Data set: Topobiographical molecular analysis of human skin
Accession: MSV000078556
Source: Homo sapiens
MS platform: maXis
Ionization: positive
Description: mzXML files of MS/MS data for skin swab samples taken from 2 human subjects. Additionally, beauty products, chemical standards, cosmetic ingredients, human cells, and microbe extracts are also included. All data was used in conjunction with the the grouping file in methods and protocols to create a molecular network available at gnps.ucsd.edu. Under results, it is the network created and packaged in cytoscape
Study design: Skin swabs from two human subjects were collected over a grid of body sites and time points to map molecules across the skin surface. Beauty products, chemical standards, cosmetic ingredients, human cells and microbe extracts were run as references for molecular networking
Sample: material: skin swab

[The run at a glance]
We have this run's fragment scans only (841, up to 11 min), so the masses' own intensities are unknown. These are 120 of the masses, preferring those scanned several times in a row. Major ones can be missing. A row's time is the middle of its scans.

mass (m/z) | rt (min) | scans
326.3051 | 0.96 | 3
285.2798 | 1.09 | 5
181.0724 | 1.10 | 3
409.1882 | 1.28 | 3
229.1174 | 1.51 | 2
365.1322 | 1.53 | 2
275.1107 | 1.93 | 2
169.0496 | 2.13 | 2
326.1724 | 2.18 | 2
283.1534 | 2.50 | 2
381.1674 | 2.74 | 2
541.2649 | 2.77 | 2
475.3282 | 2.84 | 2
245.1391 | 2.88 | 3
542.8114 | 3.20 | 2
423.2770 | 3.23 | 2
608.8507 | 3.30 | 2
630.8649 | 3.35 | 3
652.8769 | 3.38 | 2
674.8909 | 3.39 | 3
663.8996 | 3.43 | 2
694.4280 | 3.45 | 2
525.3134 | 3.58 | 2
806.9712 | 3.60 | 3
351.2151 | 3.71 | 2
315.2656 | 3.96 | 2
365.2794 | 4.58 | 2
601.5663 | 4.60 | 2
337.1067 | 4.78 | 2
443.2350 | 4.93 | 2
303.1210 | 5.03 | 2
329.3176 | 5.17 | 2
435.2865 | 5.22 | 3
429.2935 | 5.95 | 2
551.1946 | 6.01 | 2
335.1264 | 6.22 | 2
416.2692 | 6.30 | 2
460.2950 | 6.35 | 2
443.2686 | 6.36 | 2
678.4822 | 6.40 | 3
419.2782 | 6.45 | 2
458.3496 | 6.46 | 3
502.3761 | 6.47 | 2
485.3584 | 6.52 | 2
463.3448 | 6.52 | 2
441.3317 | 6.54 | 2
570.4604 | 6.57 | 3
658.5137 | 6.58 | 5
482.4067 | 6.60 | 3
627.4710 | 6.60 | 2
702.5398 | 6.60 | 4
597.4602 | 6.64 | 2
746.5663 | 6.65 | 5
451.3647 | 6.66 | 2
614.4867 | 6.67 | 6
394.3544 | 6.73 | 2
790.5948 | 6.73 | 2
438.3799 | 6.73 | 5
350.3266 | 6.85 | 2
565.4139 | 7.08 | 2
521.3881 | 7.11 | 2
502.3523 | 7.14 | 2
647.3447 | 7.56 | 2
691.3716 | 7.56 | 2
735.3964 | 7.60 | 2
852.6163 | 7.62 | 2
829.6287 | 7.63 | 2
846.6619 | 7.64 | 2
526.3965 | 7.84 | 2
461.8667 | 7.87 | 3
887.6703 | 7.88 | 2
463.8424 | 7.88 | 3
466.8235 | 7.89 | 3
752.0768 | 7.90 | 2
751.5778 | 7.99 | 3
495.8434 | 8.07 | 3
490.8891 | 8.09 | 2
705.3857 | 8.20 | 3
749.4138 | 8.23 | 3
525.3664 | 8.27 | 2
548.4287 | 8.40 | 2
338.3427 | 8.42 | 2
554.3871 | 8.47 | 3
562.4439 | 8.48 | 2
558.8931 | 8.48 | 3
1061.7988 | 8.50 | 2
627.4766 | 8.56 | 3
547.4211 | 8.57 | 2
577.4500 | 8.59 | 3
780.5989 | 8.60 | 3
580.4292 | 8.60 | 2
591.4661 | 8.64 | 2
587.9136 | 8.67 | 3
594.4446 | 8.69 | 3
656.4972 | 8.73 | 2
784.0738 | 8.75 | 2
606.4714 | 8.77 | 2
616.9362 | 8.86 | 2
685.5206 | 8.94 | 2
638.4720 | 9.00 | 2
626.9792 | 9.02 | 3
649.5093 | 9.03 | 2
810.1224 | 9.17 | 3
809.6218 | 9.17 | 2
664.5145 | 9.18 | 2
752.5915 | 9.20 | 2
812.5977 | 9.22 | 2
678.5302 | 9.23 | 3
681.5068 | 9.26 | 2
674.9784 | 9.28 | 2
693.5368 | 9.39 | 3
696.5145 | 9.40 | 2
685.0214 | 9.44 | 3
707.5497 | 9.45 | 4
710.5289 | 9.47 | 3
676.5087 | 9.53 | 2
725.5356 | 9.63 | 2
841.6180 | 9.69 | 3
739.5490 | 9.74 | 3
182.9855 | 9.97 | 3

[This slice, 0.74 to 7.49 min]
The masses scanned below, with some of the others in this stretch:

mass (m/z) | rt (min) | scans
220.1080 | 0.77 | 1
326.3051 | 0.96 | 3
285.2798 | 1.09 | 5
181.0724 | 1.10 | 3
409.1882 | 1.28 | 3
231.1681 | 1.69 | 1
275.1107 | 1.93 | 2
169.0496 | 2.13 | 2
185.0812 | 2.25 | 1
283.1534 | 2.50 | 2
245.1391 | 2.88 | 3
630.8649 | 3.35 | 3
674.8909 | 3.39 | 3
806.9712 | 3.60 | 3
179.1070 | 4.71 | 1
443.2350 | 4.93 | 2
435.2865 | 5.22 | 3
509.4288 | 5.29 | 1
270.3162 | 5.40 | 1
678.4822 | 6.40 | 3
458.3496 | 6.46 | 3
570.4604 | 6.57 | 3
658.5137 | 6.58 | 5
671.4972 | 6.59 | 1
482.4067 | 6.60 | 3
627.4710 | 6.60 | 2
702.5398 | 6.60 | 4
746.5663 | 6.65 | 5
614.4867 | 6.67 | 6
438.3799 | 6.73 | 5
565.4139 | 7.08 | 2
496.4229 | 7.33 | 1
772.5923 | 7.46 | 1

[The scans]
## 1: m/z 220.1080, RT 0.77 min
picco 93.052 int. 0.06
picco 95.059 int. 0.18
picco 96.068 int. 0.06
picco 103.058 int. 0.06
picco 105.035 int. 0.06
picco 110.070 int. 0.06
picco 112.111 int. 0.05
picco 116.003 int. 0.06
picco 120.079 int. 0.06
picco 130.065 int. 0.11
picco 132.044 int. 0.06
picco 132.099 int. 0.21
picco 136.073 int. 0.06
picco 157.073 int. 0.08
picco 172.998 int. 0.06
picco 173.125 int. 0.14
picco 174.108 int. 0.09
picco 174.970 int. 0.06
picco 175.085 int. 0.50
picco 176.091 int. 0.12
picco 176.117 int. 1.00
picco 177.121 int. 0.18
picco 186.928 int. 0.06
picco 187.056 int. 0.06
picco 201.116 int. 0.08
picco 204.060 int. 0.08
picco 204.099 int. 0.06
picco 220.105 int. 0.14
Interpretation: Best ion formula, uncertain: C11H14N3O2+. Estimated probability 0.57.
Annotated peaks:
220.105 C11H14N3O2+ (precursor)
176.117 C10H14N3+
175.085 C10H11N2O+
132.044 C8H6NO+
130.065 C9H8N+
120.079 C8H10N+
110.070 C5H8N3+
95.059 C5H7N2+

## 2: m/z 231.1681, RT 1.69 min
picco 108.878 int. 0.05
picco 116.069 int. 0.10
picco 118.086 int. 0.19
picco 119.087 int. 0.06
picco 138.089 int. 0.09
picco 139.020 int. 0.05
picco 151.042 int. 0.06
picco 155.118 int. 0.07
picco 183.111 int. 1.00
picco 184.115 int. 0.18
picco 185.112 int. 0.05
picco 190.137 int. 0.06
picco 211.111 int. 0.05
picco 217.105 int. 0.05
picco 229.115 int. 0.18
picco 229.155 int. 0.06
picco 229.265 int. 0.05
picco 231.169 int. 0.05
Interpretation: Best ion formula, uncertain: C11H23N2O3+. This scan alone may not settle the call. Estimated probability 0.61.
Annotated peaks:
231.169 C11H23N2O3+ (precursor)
183.111 C9H15N2O2+
155.118 C8H15N2O+
118.086 C5H12NO2+
116.069 C5H10NO2+

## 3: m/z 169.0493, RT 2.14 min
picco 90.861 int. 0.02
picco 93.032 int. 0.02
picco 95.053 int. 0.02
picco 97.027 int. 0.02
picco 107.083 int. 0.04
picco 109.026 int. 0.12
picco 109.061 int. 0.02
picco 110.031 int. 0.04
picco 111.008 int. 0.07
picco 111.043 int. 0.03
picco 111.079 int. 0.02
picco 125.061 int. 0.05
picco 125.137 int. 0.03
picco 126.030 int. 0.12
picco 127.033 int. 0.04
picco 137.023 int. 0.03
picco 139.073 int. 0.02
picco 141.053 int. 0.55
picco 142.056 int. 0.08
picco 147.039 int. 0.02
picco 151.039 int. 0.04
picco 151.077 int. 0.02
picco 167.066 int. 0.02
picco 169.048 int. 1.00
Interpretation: Ion formula C8H9O4+; adduct and structure open. Estimated probability 0.99.
Annotated peaks:
169.048 C8H9O4+ (precursor)
151.039 C8H7O3+
141.053 C7H9O3+
137.023 C7H5O3+
111.043 C6H7O2+
111.008 C5H3O3+
97.027 C5H5O2+
93.032 C6H5O+

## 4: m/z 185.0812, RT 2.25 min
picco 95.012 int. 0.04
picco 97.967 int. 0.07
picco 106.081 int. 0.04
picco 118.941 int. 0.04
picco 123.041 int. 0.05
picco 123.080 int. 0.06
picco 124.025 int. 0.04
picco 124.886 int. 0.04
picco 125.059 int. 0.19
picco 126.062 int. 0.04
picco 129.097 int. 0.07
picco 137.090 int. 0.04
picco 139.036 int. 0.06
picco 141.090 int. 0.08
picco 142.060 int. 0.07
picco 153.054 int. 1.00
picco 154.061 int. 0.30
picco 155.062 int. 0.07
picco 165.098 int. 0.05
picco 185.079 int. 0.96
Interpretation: Ion formula C9H13O4+; adduct and structure open. May be an in-source fragment. Estimated probability 0.99.
Annotated peaks:
185.079 C9H13O4+ (precursor)
153.054 C8H9O3+
141.090 C8H13O2+
125.059 C7H9O2+
123.080 C8H11O+
95.012 C5H3O2+

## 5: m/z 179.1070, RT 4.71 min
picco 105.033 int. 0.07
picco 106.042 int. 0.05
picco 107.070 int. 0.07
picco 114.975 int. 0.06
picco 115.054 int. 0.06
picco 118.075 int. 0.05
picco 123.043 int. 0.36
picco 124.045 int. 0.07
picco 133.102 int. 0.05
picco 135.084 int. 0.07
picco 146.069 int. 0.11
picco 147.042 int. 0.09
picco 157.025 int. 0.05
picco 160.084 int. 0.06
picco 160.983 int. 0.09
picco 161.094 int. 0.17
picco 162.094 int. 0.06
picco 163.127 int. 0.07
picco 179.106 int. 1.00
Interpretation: Ion formula C11H15O2+; adduct and structure open. Estimated probability 0.96.
Annotated peaks:
179.106 C11H15O2+ (precursor)
161.094 C11H13O+
133.102 C10H13+
123.043 C7H7O2+
115.054 C9H7+
105.033 C7H5O+
Structure candidates for C11H14O2 [M+H]+, most likely first:
2,2-dimethyl-4,6-dihydro-3H-chromen-7-one, CC1(C)CCC2=CCC(=O)C=C2O1 0.09
Butyl benzoate, CCCCOC(=O)c1ccccc1 0.09
2,2-dimethyl-5,8-dihydro-3H-chromen-4-one, CC1(C)CC(=O)C2=C(CC=CC2)O1 0.04
something else 0.78

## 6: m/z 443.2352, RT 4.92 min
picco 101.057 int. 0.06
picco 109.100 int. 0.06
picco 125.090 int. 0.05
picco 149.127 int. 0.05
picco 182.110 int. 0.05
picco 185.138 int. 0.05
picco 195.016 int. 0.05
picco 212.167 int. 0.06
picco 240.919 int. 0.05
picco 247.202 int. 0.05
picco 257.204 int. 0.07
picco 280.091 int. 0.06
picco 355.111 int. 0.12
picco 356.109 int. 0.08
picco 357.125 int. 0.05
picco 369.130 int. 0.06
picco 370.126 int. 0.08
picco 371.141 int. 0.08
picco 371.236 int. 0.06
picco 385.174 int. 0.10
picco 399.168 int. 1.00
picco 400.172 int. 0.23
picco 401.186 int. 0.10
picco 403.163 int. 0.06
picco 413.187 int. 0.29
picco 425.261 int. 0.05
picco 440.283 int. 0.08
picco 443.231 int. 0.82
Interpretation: Ion formula C28H31N2O3+; adduct and structure open. Estimated probability 0.98.
Annotated peaks:
443.231 C28H31N2O3+ (precursor)
413.187 C26H25N2O3+
401.186 C25H25N2O3+
399.168 C25H23N2O3+
385.174 C26H25O3+
371.236 C27H31O+
371.141 C23H19N2O3+
357.125 C22H17N2O3+
149.127 C6H17N2O2+
109.100 C8H13+
101.057 C5H9O2+

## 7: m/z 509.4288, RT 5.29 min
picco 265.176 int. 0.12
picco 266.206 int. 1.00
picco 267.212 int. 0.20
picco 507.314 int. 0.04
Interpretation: Ion formula C28H58N2NaO4+; adduct and structure open. Another ion of the same compound would help confirm this. Estimated probability 0.94.
Annotated peaks:
266.206 C14H29NNaO2+

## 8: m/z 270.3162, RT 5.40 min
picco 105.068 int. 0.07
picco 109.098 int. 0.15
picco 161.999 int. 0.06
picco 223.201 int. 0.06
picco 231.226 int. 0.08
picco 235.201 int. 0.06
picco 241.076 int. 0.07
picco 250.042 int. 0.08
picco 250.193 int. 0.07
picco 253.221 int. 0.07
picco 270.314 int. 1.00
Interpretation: Best ion formula, uncertain: C18H40N+.

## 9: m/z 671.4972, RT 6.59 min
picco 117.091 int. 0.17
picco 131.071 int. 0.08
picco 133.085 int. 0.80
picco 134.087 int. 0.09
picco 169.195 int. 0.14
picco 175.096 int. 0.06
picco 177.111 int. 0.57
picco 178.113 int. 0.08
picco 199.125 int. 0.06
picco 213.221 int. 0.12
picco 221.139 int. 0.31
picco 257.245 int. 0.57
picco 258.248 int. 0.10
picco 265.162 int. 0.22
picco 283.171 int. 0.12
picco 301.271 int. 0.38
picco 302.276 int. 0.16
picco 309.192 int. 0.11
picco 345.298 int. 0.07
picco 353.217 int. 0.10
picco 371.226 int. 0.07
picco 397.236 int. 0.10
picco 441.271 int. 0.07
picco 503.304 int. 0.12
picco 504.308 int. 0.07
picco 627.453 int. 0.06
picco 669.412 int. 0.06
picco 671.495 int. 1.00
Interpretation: Ion C34H71O12+, likely [M+H]+ of C34H70O12; structure open. Estimated probability 0.91.
Annotated peaks:
671.495 C34H71O12+ (precursor)
503.304 C22H47O12+
441.271 C20H41O10+
371.226 C16H35O9+
353.217 C16H33O8+
345.298 C20H41O4+
309.192 C14H29O7+
301.271 C18H37O3+
265.162 C12H25O6+
257.245 C16H33O2+
221.139 C10H21O5+
213.221 C14H29O+
177.111 C8H17O4+
175.096 C8H15O4+
169.195 C12H25+
133.085 C6H13O3+
131.071 C6H11O3+
117.091 C6H13O2+
Structure candidates for C34H70O12 [M+H]+, most likely first:
CCCCCCCCCCCCOCCOCCOCCOCCOCCOCCOCCOCCOCCOCCOCCO 0.45
something else 0.55

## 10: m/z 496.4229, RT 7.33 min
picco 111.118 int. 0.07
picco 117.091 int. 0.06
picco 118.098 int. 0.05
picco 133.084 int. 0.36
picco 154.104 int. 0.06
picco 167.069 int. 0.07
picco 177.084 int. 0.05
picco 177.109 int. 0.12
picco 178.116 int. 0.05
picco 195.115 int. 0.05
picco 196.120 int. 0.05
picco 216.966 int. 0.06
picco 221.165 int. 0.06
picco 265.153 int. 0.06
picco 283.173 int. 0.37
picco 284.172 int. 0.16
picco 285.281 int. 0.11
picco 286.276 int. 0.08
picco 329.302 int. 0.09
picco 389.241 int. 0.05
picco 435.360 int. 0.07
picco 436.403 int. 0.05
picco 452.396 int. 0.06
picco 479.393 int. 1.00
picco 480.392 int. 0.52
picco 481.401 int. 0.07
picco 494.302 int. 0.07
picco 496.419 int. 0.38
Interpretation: Ion formula C26H58NO7+; adduct and structure open. Estimated probability 0.97. Class: Organooxygen compounds.
Annotated peaks:
496.419 C26H58NO7+ (precursor)
480.392 C25H54NO7+
479.393 C26H55O7+
435.360 C24H51O6+
284.172 C11H26NO7+
283.173 C12H27O7+
167.069 C9H11O3+
117.091 C6H13O2+

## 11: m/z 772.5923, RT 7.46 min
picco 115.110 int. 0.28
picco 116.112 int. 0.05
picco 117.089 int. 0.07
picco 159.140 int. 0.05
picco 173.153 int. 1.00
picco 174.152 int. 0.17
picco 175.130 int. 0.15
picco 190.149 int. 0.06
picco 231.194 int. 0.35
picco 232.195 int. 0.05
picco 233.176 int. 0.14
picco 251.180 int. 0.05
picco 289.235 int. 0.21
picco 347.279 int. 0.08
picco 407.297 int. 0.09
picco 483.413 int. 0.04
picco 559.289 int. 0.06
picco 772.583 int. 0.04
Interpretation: Best ion formula, uncertain: C40H83O13+. The selected precursor is its M+1 isotope peak. Estimated probability 0.63.

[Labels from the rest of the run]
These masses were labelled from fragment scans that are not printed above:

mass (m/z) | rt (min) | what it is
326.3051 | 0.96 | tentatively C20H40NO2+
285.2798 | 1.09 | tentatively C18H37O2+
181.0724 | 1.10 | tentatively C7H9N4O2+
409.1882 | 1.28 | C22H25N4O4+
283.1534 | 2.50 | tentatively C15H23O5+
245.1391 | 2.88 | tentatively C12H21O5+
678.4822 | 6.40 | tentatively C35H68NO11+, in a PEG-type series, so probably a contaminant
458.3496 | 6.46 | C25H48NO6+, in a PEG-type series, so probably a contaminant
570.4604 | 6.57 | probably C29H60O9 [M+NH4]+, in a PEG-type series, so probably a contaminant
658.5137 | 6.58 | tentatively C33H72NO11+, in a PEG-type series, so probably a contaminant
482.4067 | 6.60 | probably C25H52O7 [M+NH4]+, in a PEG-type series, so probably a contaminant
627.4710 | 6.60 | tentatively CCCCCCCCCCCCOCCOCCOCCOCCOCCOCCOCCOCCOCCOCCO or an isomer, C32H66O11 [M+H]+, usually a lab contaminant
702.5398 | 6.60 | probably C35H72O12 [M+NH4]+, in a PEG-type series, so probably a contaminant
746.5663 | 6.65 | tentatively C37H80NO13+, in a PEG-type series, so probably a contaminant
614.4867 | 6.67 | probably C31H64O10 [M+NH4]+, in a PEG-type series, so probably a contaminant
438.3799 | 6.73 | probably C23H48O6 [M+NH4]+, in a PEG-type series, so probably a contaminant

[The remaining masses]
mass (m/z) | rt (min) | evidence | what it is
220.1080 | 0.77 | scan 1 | tentatively C11H14N3O2+
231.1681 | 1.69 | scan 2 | tentatively C11H23N2O3+
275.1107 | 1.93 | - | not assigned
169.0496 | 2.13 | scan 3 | C8H9O4+
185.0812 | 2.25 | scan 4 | C9H13O4+
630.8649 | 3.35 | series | probably an ethoxylated polymer, in a series with steps of C2H4O
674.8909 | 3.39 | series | probably an ethoxylated polymer, in a series with steps of C2H4O
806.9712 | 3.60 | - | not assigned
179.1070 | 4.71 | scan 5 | C11H15O2+
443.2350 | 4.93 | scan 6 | C28H31N2O3+
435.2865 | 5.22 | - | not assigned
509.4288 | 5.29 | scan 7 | probably C28H58N2NaO4+
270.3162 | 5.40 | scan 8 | tentatively C18H40N+
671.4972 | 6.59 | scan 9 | probably C34H70O12 [M+H]+
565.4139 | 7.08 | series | probably an ethoxylated polymer, in a series with steps of C2H4O
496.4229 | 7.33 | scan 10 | C26H58NO7+
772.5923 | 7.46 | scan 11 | perhaps an isotope peak of C40H83O13+